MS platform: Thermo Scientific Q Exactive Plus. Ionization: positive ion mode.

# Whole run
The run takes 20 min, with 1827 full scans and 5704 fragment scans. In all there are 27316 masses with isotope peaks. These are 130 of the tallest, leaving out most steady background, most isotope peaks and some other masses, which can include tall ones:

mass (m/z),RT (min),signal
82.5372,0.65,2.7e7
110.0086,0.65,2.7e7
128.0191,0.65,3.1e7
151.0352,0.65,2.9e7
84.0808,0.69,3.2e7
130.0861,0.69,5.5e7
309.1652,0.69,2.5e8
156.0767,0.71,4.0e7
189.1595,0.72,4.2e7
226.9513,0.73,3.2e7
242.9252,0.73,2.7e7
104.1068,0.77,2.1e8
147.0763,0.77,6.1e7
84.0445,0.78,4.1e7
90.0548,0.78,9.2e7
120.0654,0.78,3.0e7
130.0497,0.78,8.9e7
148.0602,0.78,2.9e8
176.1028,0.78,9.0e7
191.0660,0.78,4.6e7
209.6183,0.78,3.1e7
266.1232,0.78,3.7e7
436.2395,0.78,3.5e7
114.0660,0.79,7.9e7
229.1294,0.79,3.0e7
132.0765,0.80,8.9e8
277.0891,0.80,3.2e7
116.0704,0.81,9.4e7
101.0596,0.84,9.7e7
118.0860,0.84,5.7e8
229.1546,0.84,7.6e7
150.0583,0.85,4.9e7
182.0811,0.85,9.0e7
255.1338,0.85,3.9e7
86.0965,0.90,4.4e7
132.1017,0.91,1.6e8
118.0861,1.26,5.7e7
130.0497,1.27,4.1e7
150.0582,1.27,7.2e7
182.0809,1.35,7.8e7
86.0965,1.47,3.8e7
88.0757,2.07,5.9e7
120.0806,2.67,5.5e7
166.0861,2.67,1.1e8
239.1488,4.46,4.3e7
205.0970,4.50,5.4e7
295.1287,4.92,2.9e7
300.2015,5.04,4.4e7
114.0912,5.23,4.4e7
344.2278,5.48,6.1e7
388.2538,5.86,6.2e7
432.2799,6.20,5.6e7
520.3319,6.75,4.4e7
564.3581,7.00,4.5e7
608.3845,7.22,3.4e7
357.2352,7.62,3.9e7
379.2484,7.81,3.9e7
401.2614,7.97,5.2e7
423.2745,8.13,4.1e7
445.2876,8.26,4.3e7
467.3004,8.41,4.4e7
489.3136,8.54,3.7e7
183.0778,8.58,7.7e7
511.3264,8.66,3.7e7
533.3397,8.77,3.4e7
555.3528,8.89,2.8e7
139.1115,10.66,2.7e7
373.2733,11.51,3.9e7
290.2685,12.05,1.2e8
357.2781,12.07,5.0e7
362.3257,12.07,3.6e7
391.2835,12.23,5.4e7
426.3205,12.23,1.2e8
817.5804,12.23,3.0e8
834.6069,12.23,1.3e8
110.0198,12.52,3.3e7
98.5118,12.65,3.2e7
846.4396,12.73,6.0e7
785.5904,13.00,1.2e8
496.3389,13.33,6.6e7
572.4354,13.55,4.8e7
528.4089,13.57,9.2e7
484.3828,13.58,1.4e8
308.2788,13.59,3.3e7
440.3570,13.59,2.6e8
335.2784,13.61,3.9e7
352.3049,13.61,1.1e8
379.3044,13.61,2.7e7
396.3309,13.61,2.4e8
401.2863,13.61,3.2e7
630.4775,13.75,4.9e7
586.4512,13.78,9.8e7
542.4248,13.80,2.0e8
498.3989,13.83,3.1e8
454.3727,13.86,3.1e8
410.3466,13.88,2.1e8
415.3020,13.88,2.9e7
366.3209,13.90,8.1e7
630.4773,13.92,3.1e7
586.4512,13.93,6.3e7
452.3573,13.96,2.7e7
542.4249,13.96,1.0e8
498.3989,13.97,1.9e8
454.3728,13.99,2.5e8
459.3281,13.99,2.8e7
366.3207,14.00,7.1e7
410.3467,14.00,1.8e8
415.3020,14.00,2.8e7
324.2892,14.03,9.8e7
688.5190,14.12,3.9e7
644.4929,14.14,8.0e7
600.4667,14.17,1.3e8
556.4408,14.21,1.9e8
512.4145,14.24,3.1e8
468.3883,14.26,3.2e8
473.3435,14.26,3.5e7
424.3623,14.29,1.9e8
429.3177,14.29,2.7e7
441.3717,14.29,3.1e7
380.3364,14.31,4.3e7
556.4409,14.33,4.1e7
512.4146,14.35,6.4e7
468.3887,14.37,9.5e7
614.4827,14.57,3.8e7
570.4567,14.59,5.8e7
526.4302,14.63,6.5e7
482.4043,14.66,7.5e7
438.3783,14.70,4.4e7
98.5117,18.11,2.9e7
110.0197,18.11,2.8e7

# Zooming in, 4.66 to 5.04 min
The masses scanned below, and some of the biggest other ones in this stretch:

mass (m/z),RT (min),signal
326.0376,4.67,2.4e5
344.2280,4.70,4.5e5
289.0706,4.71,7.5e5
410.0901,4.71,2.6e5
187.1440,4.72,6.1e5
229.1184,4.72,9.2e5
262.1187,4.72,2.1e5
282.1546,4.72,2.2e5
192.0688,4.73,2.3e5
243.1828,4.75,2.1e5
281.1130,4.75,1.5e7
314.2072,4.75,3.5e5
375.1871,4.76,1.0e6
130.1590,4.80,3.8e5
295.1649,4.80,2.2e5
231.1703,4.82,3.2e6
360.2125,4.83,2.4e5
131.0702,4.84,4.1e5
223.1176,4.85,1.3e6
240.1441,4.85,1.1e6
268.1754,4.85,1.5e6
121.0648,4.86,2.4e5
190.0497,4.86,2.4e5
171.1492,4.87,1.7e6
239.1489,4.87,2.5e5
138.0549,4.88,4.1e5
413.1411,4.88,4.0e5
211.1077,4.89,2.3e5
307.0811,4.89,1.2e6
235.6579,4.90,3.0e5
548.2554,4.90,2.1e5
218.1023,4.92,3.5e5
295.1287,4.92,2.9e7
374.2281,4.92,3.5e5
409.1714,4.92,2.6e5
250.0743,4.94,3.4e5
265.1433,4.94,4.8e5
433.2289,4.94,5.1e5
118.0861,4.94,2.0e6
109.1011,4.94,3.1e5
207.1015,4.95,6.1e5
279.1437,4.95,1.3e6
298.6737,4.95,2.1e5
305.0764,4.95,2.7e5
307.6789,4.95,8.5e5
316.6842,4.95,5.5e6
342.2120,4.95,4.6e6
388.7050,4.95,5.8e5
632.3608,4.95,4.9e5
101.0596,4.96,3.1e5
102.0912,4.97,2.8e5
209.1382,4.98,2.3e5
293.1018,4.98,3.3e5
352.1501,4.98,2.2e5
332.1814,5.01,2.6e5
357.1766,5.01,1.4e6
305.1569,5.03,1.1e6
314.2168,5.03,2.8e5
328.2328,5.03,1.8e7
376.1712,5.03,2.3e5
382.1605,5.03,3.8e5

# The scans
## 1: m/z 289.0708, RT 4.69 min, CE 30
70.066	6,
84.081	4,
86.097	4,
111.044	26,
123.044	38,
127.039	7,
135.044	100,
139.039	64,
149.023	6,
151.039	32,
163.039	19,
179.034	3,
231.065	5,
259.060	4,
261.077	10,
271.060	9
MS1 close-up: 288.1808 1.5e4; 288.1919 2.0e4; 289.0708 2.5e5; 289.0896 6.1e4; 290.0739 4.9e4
Composition C15H13O6+; not identified further. Confidence 1.00.
Peak assignments:
271.060: C15H11O5+
261.077: C14H13O5+
259.060: C14H11O5+
231.065: C13H11O4+
163.039: C9H7O3+
151.039: C8H7O3+
149.023: C8H5O3+
139.039: C7H7O3+
135.044: C8H7O2+
127.039: C6H7O3+
123.044: C7H7O2+
111.044: C6H7O2+

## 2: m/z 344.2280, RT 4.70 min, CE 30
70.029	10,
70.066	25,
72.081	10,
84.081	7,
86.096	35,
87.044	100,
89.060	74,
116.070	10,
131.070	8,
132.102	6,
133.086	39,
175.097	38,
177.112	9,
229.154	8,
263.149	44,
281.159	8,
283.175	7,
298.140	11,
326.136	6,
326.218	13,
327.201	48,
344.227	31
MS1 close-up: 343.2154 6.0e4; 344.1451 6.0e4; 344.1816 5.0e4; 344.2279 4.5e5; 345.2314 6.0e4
Composition C14H34NO8+; not identified further. Confidence 0.98. Class: Organooxygen compounds.
Peak assignments:
344.227: C14H34NO8+ precursor
327.201: C14H31O8+
326.218: C14H32NO7+
283.175: C12H27O7+
281.159: C12H25O7+
263.149: C12H23O6+
177.112: C8H17O4+
175.097: C8H15O4+
131.070: C6H11O3+
89.060: C4H9O2+
87.044: C4H7O2+

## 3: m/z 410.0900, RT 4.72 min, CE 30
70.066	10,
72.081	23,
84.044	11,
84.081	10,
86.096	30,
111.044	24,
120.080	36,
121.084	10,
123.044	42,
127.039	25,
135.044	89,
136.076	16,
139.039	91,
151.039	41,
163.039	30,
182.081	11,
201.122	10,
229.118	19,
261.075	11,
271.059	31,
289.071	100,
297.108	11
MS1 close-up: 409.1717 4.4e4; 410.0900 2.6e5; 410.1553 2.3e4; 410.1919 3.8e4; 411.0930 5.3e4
Likely formula C18H19NO8S ([M+H]+, ion C18H20NO8S+). Confidence 0.98.
Candidates for C18H19NO8S [M+H]+, with the chance of each:
NC(CSC1c2c(O)cc(O)cc2OC(c2ccc(O)c(O)c2)C1O)C(=O)O (0.46)
not listed (0.54)
Peak assignments:
289.071: C15H13O6+
271.059: C15H11O5+
261.075: C14H13O5+
182.081: C9H12NO3+
163.039: C9H7O3+
151.039: C8H7O3+
139.039: C7H7O3+
136.076: C8H10NO+
135.044: C8H7O2+
127.039: C6H7O3+
123.044: C7H7O2+
120.080: C8H10N+
111.044: C6H7O2+
86.096: C5H12N+
84.081: C5H10N+
84.044: C4H6NO+
72.081: C4H10N+
70.066: C4H8N+

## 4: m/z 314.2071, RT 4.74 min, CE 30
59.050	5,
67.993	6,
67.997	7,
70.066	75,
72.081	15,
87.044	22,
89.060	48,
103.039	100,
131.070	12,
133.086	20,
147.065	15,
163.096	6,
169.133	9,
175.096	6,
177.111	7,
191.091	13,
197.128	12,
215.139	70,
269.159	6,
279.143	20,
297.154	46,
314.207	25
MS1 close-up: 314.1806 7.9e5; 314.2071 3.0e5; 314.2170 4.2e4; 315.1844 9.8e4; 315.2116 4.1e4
Likely formula C15H27N3O4 ([M+H]+, ion C15H28N3O4+). Confidence 0.98.
Peak assignments:
314.207: C15H28N3O4+ precursor
215.139: C10H19N2O3+
197.128: C10H17N2O2+
175.096: C8H15O4+
169.133: C9H17N2O+
163.096: C7H15O4+
147.065: C6H11O4+
131.070: C6H11O3+
103.039: C4H7O3+
87.044: C4H7O2+
72.081: C4H10N+
70.066: C4H8N+
59.050: C3H7O+

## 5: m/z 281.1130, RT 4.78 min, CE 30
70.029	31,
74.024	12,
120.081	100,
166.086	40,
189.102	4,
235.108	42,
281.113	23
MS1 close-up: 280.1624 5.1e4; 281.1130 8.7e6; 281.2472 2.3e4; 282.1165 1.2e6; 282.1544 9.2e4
Tentatively beta-aspartyl-phenylalanine, NC(CC(=O)NC(Cc1ccccc1)C(=O)O)C(=O)O (C13H16N2O5, [M+H]+). Confidence 0.62.
Candidates for C13H16N2O5 [M+H]+, with the chance of each:
beta-aspartyl-phenylalanine, NC(CC(=O)NC(Cc1ccccc1)C(=O)O)C(=O)O (0.62)
Asp-Phe, NC(CC(=O)O)C(=O)NC(Cc1ccccc1)C(=O)O (0.05)
not listed (0.33)
Peak assignments:
281.113: C13H17N2O5+ precursor
235.108: C12H15N2O3+
166.086: C9H12NO2+
120.081: C8H10N+
74.024: C2H4NO2+
70.029: C3H4NO+

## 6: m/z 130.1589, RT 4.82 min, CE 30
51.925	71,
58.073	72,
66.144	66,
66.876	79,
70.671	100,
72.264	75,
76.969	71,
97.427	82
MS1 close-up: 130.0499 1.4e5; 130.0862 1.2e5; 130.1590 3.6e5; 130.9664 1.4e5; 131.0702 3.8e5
Composition C8H20N+; not identified further. Much of the strong signal is not assigned to this ion.

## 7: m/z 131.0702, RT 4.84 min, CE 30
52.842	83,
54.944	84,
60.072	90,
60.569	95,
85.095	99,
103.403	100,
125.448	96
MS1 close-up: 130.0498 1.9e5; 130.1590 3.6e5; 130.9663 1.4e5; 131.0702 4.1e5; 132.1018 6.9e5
Best ion formula, uncertain: C6H11O3+. Much of the strong signal is not assigned to this ion.

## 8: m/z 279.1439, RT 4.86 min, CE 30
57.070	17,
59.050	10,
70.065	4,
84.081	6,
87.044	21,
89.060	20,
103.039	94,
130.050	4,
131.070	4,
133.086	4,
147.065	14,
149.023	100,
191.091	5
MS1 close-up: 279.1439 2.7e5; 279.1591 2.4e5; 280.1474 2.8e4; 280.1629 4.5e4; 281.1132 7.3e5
Likely formula C12H22O7 ([M+H]+, ion C12H23O7+). Confidence 0.72. The spectrum may be mixed.
Candidates for C12H22O7 [M+H]+, with the chance of each:
1,4,7,10,13,16-hexaoxacyclooctadecan-2-one, O=C1COCCOCCOCCOCCOCCO1 (0.44)
C1=COCCOOCCOCCOCCOCCO1 (in silico) (0.03)
not listed (0.53)
Peak assignments:
191.091: C8H15O5+
149.023: C8H5O3+
147.065: C6H11O4+
103.039: C4H7O3+
89.060: C4H9O2+
87.044: C4H7O2+
59.050: C3H7O+
57.070: C4H9+

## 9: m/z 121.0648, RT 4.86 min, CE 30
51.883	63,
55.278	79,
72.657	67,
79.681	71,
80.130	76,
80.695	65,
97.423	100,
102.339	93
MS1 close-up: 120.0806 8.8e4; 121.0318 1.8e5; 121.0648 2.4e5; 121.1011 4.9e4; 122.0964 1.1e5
Best ion formula, uncertain: C8H9O+. Possibly formed in the source. Much of the strong signal is not assigned to this ion. The spectrum may be mixed.

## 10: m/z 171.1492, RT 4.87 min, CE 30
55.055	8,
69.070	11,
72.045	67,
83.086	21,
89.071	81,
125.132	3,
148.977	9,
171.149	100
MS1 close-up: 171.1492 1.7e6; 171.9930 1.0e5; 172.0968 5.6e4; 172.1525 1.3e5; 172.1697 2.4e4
Likely formula C9H18N2O ([M+H]+, ion C9H19N2O+). Confidence 0.90.
Candidates for C9H18N2O [M+H]+, with the chance of each:
3-Cyclohexyl-1,1-dimethylurea, CN(C)C(=O)NC1CCCCC1 (0.28)
not listed (0.72)
Peak assignments:
171.149: C9H19N2O+ precursor
89.071: C3H9N2O+
83.086: C6H11+
72.045: C3H6NO+
69.070: C5H9+
55.055: C4H7+

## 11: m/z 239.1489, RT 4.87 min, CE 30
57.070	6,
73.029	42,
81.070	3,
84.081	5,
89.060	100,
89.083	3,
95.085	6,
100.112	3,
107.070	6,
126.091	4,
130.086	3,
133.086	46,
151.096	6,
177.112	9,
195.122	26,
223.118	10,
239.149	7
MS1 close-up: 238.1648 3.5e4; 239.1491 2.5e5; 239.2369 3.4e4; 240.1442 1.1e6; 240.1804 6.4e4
[M+H]+ of C10H22O6, probably pentaethylene glycol, OCCOCCOCCOCCOCCO. Confidence 0.87. Class: Organooxygen compounds.
Candidates for C10H22O6 [M+H]+, with the chance of each:
pentaethylene glycol, OCCOCCOCCOCCOCCO (0.87)
not listed (0.13)
Peak assignments:
239.149: C10H23O6+ precursor
223.118: C9H19O6+
195.122: C8H19O5+
177.112: C8H17O4+
151.096: C6H15O4+
107.070: C4H11O3+
95.085: C7H11+
89.060: C4H9O2+
73.029: C3H5O2+
57.070: C4H9+

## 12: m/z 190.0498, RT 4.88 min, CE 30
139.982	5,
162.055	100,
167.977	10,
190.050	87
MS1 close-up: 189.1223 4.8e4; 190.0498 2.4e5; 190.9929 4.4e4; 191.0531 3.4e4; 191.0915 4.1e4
Likely formula C10H7NO3 ([M+H]+, ion C10H8NO3+). Confidence 0.72.
Candidates for C10H7NO3 [M+H]+, with the chance of each:
Kynurenic acid, O=C(O)c1cc(=O)c2ccccc2[nH]1 (0.34)
(8-hydroxyquinolin-2-yl) formate, O=COc1ccc2cccc(O)c2n1 (0.05)
not listed (0.61)
Peak assignments:
190.050: C10H8NO3+ precursor
162.055: C9H8NO2+

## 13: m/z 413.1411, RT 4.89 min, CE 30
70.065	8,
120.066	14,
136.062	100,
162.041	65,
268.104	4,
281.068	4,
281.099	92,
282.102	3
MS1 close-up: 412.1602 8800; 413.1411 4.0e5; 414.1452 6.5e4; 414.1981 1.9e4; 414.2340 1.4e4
[M+H]+ of C15H20N6O8. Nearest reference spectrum N6-Threonylcarbamoyladenosine, CC(O)C(NC(=O)Nc1ncnc2c1ncn2C1OC(CO)C(O)C1O)C(=O)O; the fit is partial, so an isomer is as likely. Belongs to Nucleosides, nucleotides, and analogues / Purine nucleosides.
Peak assignments:
281.099: C10H13N6O4+
162.041: C6H4N5O+
136.062: C5H6N5+
120.066: C4H10NO3+

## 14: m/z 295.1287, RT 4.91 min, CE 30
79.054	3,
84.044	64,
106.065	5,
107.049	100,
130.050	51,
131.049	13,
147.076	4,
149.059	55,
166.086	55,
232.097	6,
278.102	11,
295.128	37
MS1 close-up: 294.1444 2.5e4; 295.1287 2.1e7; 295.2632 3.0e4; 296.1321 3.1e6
Tentatively NC(CCC(=O)NC(CC(=O)O)c1ccccc1)C(=O)O or a related isomer (C14H18N2O5, [M+H]+). Confidence 0.52.
Candidates for C14H18N2O5 [M+H]+, with the chance of each:
NC(CCC(=O)NC(CC(=O)O)c1ccccc1)C(=O)O (0.38)
Glutamylphenylalanine, NC(CCC(=O)NC(Cc1ccccc1)C(=O)O)C(=O)O (0.08)
not listed (0.54)
Peak assignments:
295.128: C14H19N2O5+ precursor
278.102: C14H16NO5+
232.097: C13H14NO3+
166.086: C9H12NO2+
149.059: C9H9O2+
147.076: C5H11N2O3+
131.049: C9H7O+
130.050: C5H8NO3+
107.049: C7H7O+
106.065: C7H8N+
84.044: C4H6NO+

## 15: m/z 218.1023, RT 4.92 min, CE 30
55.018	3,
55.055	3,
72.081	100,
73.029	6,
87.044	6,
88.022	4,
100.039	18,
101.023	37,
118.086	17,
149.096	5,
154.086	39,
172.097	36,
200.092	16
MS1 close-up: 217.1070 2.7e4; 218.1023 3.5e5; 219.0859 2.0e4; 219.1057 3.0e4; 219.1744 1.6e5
[M+H]+ of C9H15NO5, probably 2-(3-carboxypropanoylamino)-3-methylbutanoic acid, CC(C)C(NC(=O)CCC(=O)O)C(=O)O. Confidence 0.73. Class: Carboxylic acids and derivatives.
Candidates for C9H15NO5 [M+H]+, with the chance of each:
2-(3-carboxypropanoylamino)-3-methylbutanoic acid, CC(C)C(NC(=O)CCC(=O)O)C(=O)O (0.73)
not listed (0.27)
Peak assignments:
200.092: C9H14NO4+
172.097: C8H14NO3+
154.086: C8H12NO2+
118.086: C5H12NO2+
101.023: C4H5O3+
100.039: C4H6NO2+
87.044: C4H7O2+
73.029: C3H5O2+
72.081: C4H10N+ valine immonium

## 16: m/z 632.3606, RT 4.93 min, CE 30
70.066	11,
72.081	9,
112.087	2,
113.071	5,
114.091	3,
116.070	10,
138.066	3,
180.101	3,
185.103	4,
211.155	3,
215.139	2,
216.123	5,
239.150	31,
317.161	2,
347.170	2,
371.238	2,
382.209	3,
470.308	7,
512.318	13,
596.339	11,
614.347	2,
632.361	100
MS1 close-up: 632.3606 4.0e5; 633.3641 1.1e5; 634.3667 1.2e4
Neutral losses: 2 H2O to 596.339, C6H10O5 to 470.308. Low-mass fragments fit 138.066 C6H8N3O+, 116.070 C5H10NO2+, 114.091 C6H12NO+, 113.071 C5H9N2O+, 112.087 C5H10N3+, 72.081 C4H10N+, 70.066 C4H8N+.

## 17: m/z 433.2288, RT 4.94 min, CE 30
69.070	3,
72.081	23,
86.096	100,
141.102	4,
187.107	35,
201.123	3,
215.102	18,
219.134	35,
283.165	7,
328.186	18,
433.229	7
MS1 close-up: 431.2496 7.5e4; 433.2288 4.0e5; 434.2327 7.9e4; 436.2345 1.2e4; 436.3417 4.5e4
Likely formula C18H32N4O8 ([M+H]+, ion C18H33N4O8+). Confidence 0.99. Class: Polypeptides.
Candidates for C18H32N4O8 [M+H]+, with the chance of each:
CCC(C)C(NC(=O)C(NC(=O)C(N)CC(=O)O)C(C)C)C(=O)NC(CO)C(=O)O (in silico) (0.06)
CC(C)CC(NC(=O)C(NC(=O)C(N)CC(=O)O)C(C)C)C(=O)NC(CO)C(=O)O (in silico) (0.04)
not listed (0.90)
Peak assignments:
433.229: C18H33N4O8+ precursor
328.186: C15H26N3O5+
283.165: C14H23N2O4+
219.134: C9H19N2O4+
215.102: C9H15N2O4+
187.107: C8H15N2O3+
141.102: C7H13N2O+
86.096: C5H12N+
72.081: C4H10N+

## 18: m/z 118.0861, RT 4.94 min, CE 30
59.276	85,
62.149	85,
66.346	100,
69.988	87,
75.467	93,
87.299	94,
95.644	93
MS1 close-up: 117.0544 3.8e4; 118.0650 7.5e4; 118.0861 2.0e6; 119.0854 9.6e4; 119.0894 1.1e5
Composition C5H12NO2+; not identified further. A better scan would help confirm this. Much of the strong signal is not assigned to this ion.

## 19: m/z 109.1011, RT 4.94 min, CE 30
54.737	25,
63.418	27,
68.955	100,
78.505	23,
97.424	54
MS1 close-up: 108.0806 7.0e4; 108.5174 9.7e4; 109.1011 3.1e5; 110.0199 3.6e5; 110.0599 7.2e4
Composition C8H13+; not identified further. Possibly formed in the source. Much of the strong signal is not assigned to this ion.

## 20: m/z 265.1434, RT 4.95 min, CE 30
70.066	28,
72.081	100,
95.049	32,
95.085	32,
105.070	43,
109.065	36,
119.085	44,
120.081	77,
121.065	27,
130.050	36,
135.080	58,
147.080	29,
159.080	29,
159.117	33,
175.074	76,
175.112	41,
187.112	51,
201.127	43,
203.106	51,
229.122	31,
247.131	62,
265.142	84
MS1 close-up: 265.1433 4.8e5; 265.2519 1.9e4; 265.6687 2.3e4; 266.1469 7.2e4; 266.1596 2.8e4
Neutral losses: 2 H2O to 229.122, CH2O2 + H2O to 201.127, C6H10O4 to 119.085. Low-mass fragments fit 159.117 C12H15+, 135.080 C9H11O+, 121.065 C8H9O+, 120.081 C8H10N+, 119.085 C9H11+, 109.065 C7H9O+, 105.070 C8H9+, 95.085 C7H11+, 95.049 C6H7O+, 72.081 C4H10N+, 70.066 C4H8N+.

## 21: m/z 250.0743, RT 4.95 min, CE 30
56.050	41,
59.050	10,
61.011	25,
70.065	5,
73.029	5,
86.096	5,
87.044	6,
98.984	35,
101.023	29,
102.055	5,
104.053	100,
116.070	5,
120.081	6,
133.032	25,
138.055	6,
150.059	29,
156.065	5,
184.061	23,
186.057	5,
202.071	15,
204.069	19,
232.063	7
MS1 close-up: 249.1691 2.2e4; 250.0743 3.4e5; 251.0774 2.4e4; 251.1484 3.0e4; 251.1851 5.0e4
[M+H]+ of C9H15NO5S, probably N-succinyl methionine, CSCCC(NC(=O)CCC(=O)O)C(=O)O. Confidence 0.75. Class: Carboxylic acids and derivatives.
Candidates for C9H15NO5S [M+H]+, with the chance of each:
N-succinyl methionine, CSCCC(NC(=O)CCC(=O)O)C(=O)O (0.75)
not listed (0.25)
Peak assignments:
204.069: C8H14NO3S+
202.071: C8H12NO5+
186.057: C8H12NO2S+
184.061: C8H10NO4+
156.065: C7H10NO3+
150.059: C5H12NO2S+
138.055: C7H8NO2+
133.032: C5H9O2S+
120.081: C8H10N+
116.070: C5H10NO2+
104.053: C4H10NS+
102.055: C4H8NO2+
101.023: C4H5O3+
87.044: C4H7O2+
86.096: C5H12N+
73.029: C3H5O2+
70.065: C4H8N+
61.011: C2H5S+
59.050: C3H7O+
56.050: C3H6N+

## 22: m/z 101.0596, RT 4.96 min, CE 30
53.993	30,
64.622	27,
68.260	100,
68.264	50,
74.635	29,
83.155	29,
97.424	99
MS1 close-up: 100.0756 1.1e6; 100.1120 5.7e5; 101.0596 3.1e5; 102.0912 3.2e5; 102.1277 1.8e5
Best ion formula, uncertain: C5H9O2+. A better scan would help confirm this. Much of the strong signal is not assigned to this ion.

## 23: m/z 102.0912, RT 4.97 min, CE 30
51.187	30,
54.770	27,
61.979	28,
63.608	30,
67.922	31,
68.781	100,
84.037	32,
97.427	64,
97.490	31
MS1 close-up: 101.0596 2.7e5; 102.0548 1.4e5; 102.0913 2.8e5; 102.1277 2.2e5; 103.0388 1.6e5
Composition C5H12NO+; not identified further. Possibly formed in the source. Much of the strong signal is not assigned to this ion. The spectrum may be mixed.

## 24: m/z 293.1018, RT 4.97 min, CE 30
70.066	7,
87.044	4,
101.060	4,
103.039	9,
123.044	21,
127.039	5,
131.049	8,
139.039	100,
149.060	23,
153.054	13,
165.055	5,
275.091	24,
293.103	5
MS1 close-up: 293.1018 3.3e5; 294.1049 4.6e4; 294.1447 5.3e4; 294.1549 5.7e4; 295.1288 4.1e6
Tentatively Oc1cc(O)c(CC(O)Cc2ccc(O)c(O)c2)c(O)c1 or a related isomer (C15H16O6, [M+H]+). Confidence 0.52.
Candidates for C15H16O6 [M+H]+, with the chance of each:
Oc1cc(O)c(CC(O)Cc2ccc(O)c(O)c2)c(O)c1 (0.39)
Oc1cc(O)c(CCC(O)c2cccc(O)c2O)c(O)c1 (0.05)
Oc1cc(O)cc(CC(O)Cc2c(O)cc(O)cc2O)c1 (0.04)
not listed (0.52)
Peak assignments:
293.103: C15H17O6+ precursor
275.091: C15H15O5+
165.055: C9H9O3+
153.054: C8H9O3+
149.060: C9H9O2+
139.039: C7H7O3+
131.049: C9H7O+
127.039: C6H7O3+
123.044: C7H7O2+
103.039: C4H7O3+
101.060: C5H9O2+

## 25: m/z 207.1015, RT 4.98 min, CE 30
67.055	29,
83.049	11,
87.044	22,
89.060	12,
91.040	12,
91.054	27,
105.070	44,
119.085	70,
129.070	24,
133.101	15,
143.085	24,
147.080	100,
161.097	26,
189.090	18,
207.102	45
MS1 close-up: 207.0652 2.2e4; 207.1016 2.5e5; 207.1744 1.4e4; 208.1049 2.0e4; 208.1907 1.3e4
Composition C12H15O3+; not identified further. Confidence 1.00.
Peak assignments:
207.102: C12H15O3+ precursor
189.090: C12H13O2+
161.097: C11H13O+
147.080: C10H11O+
143.085: C11H11+
129.070: C10H9+
119.085: C9H11+
105.070: C8H9+
91.054: C7H7+
91.040: C3H7O3+
87.044: C4H7O2+
83.049: C5H7O+
67.055: C5H7+

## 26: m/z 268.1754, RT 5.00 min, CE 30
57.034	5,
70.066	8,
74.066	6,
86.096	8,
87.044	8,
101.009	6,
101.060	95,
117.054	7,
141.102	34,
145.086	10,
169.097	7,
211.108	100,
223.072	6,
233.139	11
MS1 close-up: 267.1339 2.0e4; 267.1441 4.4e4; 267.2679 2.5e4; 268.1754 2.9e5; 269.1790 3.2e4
Composition C11H26NO6+; not identified further. A better scan would help confirm this. Much of the strong signal is not assigned to this ion.

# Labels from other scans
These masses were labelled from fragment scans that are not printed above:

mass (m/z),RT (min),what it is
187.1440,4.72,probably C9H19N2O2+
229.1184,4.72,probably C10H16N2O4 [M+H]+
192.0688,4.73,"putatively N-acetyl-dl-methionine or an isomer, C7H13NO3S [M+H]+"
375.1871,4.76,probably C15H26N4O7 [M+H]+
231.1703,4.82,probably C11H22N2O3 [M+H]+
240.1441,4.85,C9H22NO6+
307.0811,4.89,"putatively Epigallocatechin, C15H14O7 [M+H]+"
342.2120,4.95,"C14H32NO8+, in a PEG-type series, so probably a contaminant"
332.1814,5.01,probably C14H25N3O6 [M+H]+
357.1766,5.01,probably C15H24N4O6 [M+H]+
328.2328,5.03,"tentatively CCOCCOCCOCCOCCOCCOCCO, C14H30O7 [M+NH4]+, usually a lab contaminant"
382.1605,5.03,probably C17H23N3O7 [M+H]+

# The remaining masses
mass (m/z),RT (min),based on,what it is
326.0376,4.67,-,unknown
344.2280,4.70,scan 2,C14H34NO8+
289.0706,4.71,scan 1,C15H13O6+
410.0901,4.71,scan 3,probably C18H19NO8S [M+H]+
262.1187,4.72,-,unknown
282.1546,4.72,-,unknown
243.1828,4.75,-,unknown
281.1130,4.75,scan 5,"tentatively beta-aspartyl-phenylalanine, C13H16N2O5 [M+H]+"
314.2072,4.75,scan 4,probably C15H27N3O4 [M+H]+
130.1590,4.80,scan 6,probably C8H20N+ (the spectrum may be mixed)
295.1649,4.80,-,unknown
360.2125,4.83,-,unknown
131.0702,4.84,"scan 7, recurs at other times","tentatively C6H11O3+ (the spectrum may be mixed) (perhaps background, or a peak's tail)"
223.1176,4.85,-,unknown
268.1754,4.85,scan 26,probably C11H26NO6+ (the spectrum may be mixed)
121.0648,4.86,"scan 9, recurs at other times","tentatively C8H9O+ (the spectrum may be mixed) (perhaps background, or a peak's tail)"
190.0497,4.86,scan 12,probably C10H7NO3 [M+H]+
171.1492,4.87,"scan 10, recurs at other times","probably C9H18N2O [M+H]+ (perhaps background, or a peak's tail)"
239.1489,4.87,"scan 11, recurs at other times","likely pentaethylene glycol, C10H22O6 [M+H]+, usually a lab contaminant (perhaps background, or a peak's tail)"
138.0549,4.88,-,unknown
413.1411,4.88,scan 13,"tentatively N6-Threonylcarbamoyladenosine or an isomer, C15H20N6O8 [M+H]+"
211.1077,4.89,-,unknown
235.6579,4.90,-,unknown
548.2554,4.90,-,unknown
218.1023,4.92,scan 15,"likely 2-(3-carboxypropanoylamino)-3-methylbutanoic acid, C9H15NO5 [M+H]+"
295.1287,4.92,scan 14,"tentatively NC(CCC(=O)NC(CC(=O)O)c1ccccc1)C(=O)O or an isomer, C14H18N2O5 [M+H]+"
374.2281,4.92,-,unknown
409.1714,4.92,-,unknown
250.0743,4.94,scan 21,"likely N-succinyl methionine, C9H15NO5S [M+H]+"
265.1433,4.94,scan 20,unknown
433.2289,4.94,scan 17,probably C18H32N4O8 [M+H]+
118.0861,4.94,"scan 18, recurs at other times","probably C5H12NO2+ (the spectrum may be mixed) (perhaps background, or a peak's tail)"
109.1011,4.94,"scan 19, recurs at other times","probably C8H13+ (the spectrum may be mixed) (perhaps background, or a peak's tail)"
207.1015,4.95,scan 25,C12H15O3+
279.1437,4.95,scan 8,probably C12H22O7 [M+H]+ (the spectrum may be mixed)
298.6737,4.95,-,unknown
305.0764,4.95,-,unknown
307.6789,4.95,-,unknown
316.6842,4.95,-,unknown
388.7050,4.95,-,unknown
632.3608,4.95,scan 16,unknown
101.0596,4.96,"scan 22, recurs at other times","tentatively C5H9O2+ (the spectrum may be mixed) (perhaps background, or a peak's tail)"
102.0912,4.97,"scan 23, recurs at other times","probably C5H12NO+ (the spectrum may be mixed) (perhaps background, or a peak's tail)"
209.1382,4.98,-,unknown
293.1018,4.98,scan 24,"tentatively Oc1cc(O)c(CC(O)Cc2ccc(O)c(O)c2)c(O)c1 or an isomer, C15H16O6 [M+H]+"
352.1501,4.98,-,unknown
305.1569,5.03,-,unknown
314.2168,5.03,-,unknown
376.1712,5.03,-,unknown